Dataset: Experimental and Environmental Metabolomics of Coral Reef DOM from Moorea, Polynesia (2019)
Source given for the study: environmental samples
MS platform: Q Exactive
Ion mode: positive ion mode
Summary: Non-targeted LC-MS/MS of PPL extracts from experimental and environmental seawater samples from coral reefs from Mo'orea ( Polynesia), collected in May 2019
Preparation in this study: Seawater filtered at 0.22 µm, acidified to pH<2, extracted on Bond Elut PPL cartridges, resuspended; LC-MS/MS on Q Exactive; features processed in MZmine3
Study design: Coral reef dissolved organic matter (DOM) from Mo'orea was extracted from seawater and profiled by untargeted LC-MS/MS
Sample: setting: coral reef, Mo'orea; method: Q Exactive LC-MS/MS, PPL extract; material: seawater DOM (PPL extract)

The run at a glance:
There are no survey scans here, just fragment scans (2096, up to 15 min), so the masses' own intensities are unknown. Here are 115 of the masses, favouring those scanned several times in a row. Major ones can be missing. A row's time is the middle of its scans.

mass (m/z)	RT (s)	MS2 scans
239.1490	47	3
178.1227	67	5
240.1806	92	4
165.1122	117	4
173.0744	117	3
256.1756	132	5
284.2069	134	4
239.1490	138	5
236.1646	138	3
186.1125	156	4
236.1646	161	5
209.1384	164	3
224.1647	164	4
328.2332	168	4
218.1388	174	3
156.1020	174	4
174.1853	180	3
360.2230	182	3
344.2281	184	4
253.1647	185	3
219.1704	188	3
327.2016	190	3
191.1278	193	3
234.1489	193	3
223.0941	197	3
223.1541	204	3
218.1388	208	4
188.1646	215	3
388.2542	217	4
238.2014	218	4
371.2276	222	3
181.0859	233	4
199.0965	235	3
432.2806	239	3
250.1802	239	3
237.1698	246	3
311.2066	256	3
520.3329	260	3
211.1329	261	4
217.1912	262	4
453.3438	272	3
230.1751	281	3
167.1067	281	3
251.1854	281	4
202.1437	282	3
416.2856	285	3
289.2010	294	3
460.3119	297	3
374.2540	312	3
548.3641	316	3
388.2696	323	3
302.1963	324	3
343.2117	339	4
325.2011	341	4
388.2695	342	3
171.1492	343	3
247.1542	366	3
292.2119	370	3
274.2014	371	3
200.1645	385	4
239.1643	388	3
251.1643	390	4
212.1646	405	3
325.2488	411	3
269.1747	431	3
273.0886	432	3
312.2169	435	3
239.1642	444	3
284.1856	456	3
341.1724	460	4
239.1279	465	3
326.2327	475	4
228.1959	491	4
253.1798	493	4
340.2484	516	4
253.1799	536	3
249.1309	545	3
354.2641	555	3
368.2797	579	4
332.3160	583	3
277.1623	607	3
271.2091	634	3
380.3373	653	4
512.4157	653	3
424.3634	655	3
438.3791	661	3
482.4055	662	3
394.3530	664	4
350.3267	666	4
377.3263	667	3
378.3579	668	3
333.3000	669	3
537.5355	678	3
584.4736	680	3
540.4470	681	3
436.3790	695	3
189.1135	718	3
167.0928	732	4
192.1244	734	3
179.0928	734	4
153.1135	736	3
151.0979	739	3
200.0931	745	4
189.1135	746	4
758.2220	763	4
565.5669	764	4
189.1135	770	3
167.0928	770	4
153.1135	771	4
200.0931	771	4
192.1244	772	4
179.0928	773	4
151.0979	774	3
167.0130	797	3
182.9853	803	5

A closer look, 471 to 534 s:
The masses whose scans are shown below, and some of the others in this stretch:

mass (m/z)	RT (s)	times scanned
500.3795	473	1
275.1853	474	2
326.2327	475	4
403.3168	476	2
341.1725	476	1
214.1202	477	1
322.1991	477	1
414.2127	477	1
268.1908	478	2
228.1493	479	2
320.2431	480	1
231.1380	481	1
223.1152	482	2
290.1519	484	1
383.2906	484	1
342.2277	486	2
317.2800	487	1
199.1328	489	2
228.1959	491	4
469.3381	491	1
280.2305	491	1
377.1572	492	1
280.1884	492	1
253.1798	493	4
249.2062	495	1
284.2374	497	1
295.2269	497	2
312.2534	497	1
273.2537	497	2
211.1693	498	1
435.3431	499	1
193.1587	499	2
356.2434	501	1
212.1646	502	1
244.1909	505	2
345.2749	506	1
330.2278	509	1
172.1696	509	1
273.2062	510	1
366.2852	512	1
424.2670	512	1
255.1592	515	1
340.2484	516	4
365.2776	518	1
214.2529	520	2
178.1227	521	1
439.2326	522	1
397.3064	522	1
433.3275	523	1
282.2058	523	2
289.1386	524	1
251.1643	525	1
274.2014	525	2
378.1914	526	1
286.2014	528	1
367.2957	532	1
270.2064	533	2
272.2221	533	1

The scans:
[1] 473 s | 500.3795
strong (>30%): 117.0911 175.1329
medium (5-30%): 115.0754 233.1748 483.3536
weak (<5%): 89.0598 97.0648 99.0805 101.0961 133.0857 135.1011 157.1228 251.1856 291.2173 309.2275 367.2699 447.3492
[M+NH4]+ of C24H50O9, probably PPG (8), CC(O)COC(C)COC(C)COC(C)COC(C)COC(C)COC(C)COC(C)CO. Class: Organooxygen compounds.
Ranked candidates for C24H50O9 [M+NH4]+:
0.77 PPG (8), CC(O)COC(C)COC(C)COC(C)COC(C)COC(C)COC(C)COC(C)CO
0.05 OCCCOCCCOCCCOCCCOCCCOCCCOCCCOCCCO
0.04 CC(O)COC(C)COC(C)COC(C)COCC(C)OCC(C)OCC(C)OCC(C)O
0.14 something else
Assigned peaks:
483.3536 C24H51O9+ loss of NH3
251.1856 C12H27O5+
233.1748 C12H25O4+
175.1329 C9H19O3+
117.0911 C6H13O2+
115.0754 C6H11O2+
99.0805 C6H11O+

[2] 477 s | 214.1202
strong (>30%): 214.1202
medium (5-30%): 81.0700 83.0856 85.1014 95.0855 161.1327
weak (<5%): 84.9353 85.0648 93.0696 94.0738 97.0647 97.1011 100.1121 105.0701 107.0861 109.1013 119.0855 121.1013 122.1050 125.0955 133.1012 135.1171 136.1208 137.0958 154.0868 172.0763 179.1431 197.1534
Best ion formula, uncertain: C12H17NNaO+. This scan alone may not settle the call.
Assigned peaks:
214.1202 C12H17NNaO+ precursor
161.1327 C12H17+ loss of NNaO
137.0958 C9H13O+ loss of C3H4NNa
135.1171 C10H15+ loss of C2H2NNaO
133.1012 C10H13+ loss of C2H4NNaO
125.0955 C8H13O+ loss of C4H4NNa
121.1013 C9H13+ loss of C3H4NNaO
119.0855 C9H11+ loss of C3H6NNaO
109.1013 C8H13+
107.0861 C8H11+
105.0701 C8H9+
100.1121 C6H14N+
97.1011 C7H13+
97.0647 C6H9O+
95.0855 C7H11+
93.0696 C7H9+
85.1014 C6H13+
85.0648 C5H9O+
83.0856 C6H11+
81.0700 C6H9+

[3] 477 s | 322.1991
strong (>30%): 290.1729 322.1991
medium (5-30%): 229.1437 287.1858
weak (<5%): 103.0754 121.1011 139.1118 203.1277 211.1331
Best ion formula, uncertain: C16H29NNaO4+.
Assigned peaks:
322.1991 C16H29NNaO4+ precursor
290.1729 C15H25NNaO3+ loss of CH4O
229.1437 C12H21O4+ loss of C4H8NNa

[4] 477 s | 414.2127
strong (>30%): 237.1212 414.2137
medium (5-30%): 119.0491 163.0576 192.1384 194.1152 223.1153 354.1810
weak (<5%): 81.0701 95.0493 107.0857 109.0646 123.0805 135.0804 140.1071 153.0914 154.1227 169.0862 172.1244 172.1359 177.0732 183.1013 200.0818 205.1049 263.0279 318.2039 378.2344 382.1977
Ion formula C20H32NO8+; adduct and structure open. This scan alone may not settle the call.
Assigned peaks:
414.2137 C20H32NO8+ precursor
192.1384 C12H18NO+
154.1227 C9H16NO+
119.0491 C8H7O+
95.0493 C6H7O+

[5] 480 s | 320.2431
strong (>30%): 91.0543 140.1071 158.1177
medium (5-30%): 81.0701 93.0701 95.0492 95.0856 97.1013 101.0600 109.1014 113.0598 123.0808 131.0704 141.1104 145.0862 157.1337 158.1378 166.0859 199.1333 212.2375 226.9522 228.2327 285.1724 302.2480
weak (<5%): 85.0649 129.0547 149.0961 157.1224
Best ion formula, uncertain: C16H34NO5+. Another ion of the same compound would help confirm this.
Assigned peaks:
228.2327 C14H30NO+ loss of C2H4O4
212.2375 C14H30N+
166.0859 C9H12NO2+
158.1177 C8H16NO2+
157.1224 C9H17O2+
149.0961 C10H13O+
145.0862 C7H13O3+
140.1071 C8H14NO+
131.0704 C6H11O3+
129.0547 C6H9O3+
123.0808 C8H11O+
113.0598 C6H9O2+
109.1014 C8H13+
101.0600 C5H9O2+
97.1013 C7H13+
95.0856 C7H11+
95.0492 C6H7O+
93.0701 C7H9+
91.0543 C7H7+
85.0649 C5H9O+
81.0701 C6H9+

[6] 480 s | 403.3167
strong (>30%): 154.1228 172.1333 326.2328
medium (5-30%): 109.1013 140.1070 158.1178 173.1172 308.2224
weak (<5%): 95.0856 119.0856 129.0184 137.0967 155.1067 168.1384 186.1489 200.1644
Ranked ion formulas (unconfirmed): C21H43N2O5+ 0.88. The first would be C21H42N2O5 as [M+H]+. Assuming C21H43N2O5+: assigned ions: 326.2328 C18H32NO4+, 308.2224 C18H30NO3+, 173.1172 C9H17O3+, 172.1333 C9H18NO2+, 158.1178 C8H16NO2+, 154.1228 C9H16NO+, 140.1070 C8H14NO+, 109.1013 C8H13+.

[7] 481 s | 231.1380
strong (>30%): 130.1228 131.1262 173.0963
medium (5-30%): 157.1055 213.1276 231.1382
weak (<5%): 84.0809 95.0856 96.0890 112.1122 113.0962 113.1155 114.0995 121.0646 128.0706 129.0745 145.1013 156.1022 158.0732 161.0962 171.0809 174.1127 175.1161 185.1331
Ion formula C15H19O2+; adduct and structure open. Much of the strong signal is not assigned to this ion.

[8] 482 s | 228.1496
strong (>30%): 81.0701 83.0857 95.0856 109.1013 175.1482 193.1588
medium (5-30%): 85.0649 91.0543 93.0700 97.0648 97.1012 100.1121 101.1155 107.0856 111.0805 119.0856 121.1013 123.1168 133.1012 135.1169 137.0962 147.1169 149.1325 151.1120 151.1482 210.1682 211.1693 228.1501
Best ion formula, uncertain: C14H18N3+.
Assigned peaks:
228.1501 C14H18N3+ precursor
147.1169 C11H15+ loss of C3H3N3
135.1169 C10H15+ loss of C4H3N3
133.1012 C10H13+ loss of C4H5N3
123.1168 C9H15+
121.1013 C9H13+
119.0856 C9H11+
109.1013 C8H13+
107.0856 C8H11+
100.1121 C6H14N+
97.1012 C7H13+
95.0856 C7H11+
93.0700 C7H9+
91.0543 C7H7+
83.0857 C6H11+
81.0701 C6H9+

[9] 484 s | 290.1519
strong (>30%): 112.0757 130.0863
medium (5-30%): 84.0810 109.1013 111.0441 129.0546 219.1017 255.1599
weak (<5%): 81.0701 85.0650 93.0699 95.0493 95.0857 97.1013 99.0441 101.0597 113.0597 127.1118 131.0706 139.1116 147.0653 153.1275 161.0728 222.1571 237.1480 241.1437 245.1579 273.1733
Small ions: 130.0863 C6H12NO2+, 129.0546 C6H9O3+, 112.0757 C6H10NO+, 111.0441 C6H7O2+, 109.1013 C8H13+, 84.0810 C5H10N+.

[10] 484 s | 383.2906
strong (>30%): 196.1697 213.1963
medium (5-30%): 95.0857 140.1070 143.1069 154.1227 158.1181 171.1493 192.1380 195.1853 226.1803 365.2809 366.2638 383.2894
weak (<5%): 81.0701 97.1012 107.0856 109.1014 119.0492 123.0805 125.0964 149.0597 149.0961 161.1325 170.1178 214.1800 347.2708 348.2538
Likely formula C21H38N2O4 ([M+H]+, ion C21H39N2O4+).
Assigned peaks:
383.2894 C21H39N2O4+ precursor
366.2638 C21H36NO4+ loss of NH3
365.2809 C21H37N2O3+ loss of H2O
226.1803 C13H24NO2+
213.1963 C12H25N2O+
196.1697 C12H22NO+
195.1853 C12H23N2+
192.1380 C12H18NO+
171.1493 C9H19N2O+
170.1178 C9H16NO2+
158.1181 C8H16NO2+
154.1227 C9H16NO+
143.1069 C8H15O2+
140.1070 C8H14NO+
125.0964 C8H13O+
95.0857 C7H11+
81.0701 C6H9+

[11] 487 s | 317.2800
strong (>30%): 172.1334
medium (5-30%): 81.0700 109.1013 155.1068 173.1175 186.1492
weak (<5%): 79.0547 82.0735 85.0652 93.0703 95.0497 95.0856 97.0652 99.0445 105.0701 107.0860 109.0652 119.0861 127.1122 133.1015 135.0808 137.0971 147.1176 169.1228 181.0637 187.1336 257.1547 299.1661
Best ion formula, uncertain: C17H37N2O3+. Another ion of the same compound would help confirm this.
Assigned peaks:
186.1492 C10H20NO2+
173.1175 C9H17O3+
172.1334 C9H18NO2+
155.1068 C9H15O2+
109.1013 C8H13+
95.0856 C7H11+
81.0700 C6H9+

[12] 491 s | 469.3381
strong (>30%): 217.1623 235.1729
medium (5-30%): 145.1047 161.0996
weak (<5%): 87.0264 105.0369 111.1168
Best ion formula, uncertain: C24H53O4S2+.
Assigned peaks:
235.1729 C12H27O2S+
217.1623 C12H25OS+
161.0996 C8H17OS+
145.1047 C8H17S+

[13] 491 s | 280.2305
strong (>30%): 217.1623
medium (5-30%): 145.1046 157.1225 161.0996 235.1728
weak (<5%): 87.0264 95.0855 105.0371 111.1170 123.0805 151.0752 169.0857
Losses from the precursor: C2H7N to 235.1728.

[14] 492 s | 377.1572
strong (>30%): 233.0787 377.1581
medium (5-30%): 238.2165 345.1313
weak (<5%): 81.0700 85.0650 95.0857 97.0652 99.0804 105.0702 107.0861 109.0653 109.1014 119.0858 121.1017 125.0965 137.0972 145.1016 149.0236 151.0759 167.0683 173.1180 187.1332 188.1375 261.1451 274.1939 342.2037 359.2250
Likely formula C18H26O7 ([M+Na]+, ion C18H26NaO7+). Another ion of the same compound would help confirm this.
Assigned peaks:
377.1581 C18H26NaO7+ precursor
345.1313 C17H22NaO6+ loss of CH4O
233.0787 C11H14NaO4+
107.0861 C8H11+

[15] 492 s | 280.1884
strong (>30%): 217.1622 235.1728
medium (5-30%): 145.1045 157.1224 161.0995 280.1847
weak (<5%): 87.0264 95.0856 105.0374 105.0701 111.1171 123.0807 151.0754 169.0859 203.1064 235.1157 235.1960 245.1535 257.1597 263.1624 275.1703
Ion formula C14H27NNaO3+; adduct and structure open. Another ion of the same compound would help confirm this. Much of the strong signal is not assigned to this ion.

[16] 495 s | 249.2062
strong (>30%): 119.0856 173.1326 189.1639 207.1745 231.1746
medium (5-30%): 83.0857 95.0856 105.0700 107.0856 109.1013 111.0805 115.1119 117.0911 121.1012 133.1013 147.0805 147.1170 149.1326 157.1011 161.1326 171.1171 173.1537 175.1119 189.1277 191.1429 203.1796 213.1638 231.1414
Best ion formula, uncertain: C13H29O4+. This scan alone may not settle the call. Much of the strong signal is not assigned to this ion.

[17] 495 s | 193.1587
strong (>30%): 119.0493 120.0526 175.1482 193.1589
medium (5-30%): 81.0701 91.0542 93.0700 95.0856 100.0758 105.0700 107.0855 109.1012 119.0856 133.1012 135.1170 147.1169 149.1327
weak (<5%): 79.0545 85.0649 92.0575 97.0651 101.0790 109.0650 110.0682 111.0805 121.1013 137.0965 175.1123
Ion formula C13H21O+; adduct and structure open. Possibly formed in the source.

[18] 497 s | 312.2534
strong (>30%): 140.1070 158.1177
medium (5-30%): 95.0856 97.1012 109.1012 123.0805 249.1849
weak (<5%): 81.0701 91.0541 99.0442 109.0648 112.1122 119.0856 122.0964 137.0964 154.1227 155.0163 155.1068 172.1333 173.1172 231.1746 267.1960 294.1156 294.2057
Likely formula C18H33NO3 ([M+H]+, ion C18H34NO3+).
Assigned peaks:
249.1849 C16H25O2+
158.1177 C8H16NO2+
140.1070 C8H14NO+
123.0805 C8H11O+
109.1012 C8H13+
97.1012 C7H13+
95.0856 C7H11+

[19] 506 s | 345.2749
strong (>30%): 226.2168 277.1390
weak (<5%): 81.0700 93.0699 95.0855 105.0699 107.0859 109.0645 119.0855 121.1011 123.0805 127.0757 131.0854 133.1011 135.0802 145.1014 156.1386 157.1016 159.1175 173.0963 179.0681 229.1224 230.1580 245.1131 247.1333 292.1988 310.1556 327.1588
Likely formula C18H36N2O4 ([M+H]+, ion C18H37N2O4+). This scan alone may not settle the call.
Ranked candidates for C18H36N2O4 [M+H]+:
0.20 3-hydroxytridecanoyl ornithine, CCCCCCCCCCC(O)CC(=O)NC(CCCN)C(=O)O
0.14 CCCCCCCCCCCC(O)CC(=O)NC(CCN)C(=O)O (in silico)
0.66 something else
Assigned peaks:
226.2168 C14H28NO+

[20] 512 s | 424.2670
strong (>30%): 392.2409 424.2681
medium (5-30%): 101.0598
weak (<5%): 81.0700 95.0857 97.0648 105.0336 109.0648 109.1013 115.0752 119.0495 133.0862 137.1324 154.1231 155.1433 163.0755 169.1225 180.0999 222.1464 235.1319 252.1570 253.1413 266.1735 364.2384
Likely formula C21H39NO6 ([M+Na]+, ion C21H39NNaO6+).
Assigned peaks:
424.2681 C21H39NNaO6+ precursor
392.2409 C20H35NNaO5+ loss of CH4O
101.0598 C5H9O2+

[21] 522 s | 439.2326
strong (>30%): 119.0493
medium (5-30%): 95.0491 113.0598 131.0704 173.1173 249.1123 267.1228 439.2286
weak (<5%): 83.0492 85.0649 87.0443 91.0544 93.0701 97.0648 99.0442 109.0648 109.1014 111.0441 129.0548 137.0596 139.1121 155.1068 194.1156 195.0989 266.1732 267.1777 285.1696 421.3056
Best ion formula, uncertain: C23H35O8+.
Assigned peaks:
439.2286 C23H35O8+ precursor
267.1228 C14H19O5+
249.1123 C14H17O4+
173.1173 C9H17O3+
131.0704 C6H11O3+
119.0493 C8H7O+
113.0598 C6H9O2+
95.0491 C6H7O+

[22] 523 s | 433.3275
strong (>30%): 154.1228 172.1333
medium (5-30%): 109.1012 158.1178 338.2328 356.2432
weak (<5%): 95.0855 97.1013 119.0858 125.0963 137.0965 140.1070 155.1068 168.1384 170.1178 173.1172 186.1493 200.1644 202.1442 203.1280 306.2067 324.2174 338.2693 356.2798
Best ion formula, uncertain: C22H45N2O6+. Another ion of the same compound would help confirm this.
Assigned peaks:
356.2432 C19H34NO5+
338.2328 C19H32NO4+
172.1333 C9H18NO2+
158.1178 C8H16NO2+
154.1228 C9H16NO+
140.1070 C8H14NO+
109.1012 C8H13+

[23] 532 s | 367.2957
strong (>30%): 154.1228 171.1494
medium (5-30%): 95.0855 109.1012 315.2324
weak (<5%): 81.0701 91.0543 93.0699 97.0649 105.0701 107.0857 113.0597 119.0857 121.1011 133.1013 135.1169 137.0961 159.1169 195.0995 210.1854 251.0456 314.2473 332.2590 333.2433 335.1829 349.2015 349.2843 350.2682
Best ion formula, uncertain: C21H39N2O3+.
Assigned peaks:
171.1494 C9H19N2O+
154.1228 C9H16NO+
109.1012 C8H13+
95.0855 C7H11+

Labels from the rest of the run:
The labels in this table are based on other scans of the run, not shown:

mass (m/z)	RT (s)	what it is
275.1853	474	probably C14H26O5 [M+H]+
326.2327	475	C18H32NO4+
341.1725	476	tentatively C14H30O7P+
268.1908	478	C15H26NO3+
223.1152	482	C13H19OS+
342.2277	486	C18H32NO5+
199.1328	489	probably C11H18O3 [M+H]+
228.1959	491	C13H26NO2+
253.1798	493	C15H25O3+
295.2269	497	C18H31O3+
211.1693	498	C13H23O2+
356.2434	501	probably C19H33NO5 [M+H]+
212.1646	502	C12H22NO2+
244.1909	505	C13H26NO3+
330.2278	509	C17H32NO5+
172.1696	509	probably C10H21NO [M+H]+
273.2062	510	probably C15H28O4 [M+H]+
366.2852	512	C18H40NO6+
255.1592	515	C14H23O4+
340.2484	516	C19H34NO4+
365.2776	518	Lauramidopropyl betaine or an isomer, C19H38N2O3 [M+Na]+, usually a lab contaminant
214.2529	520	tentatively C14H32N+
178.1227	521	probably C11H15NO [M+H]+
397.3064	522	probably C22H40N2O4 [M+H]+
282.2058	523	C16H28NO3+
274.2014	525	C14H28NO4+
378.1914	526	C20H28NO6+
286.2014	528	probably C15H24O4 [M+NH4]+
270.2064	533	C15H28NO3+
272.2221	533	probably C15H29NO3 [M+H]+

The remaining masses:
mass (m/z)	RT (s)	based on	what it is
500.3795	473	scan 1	likely PPG (8), C24H50O9 [M+NH4]+, usually a lab contaminant
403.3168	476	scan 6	unknown
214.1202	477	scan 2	tentatively C12H17NNaO+
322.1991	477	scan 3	tentatively C16H29NNaO4+
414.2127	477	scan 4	probably C20H32NO8+
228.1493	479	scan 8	tentatively C14H18N3+
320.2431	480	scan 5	tentatively C16H34NO5+
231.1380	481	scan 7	probably C15H19O2+ (the spectrum may be mixed)
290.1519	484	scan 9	unknown
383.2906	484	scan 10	probably C21H38N2O4 [M+H]+
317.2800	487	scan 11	tentatively C17H37N2O3+
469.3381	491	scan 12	tentatively C24H53O4S2+
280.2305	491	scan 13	unknown
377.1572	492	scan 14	probably C18H26O7 [M+Na]+
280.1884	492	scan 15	probably C14H27NNaO3+ (the spectrum may be mixed)
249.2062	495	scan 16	tentatively C13H29O4+ (the spectrum may be mixed)
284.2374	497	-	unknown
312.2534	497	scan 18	probably C18H33NO3 [M+H]+
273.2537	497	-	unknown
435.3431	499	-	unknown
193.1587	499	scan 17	probably C13H21O+
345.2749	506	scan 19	probably C18H36N2O4 [M+H]+
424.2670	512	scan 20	probably C21H39NO6 [M+Na]+
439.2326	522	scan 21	tentatively C23H35O8+
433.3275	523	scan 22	tentatively C22H45N2O6+
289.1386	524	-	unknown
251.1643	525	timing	probably [M+H-H2O]+ of the molecule that gives 286.2014 (C15H24O4)
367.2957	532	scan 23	tentatively C21H39N2O3+

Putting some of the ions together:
- At 528 s, 2 masses probably come from one molecule, C15H24O4: 286.2014 [M+NH4]+ and 251.1643 [M+H-H2O]+.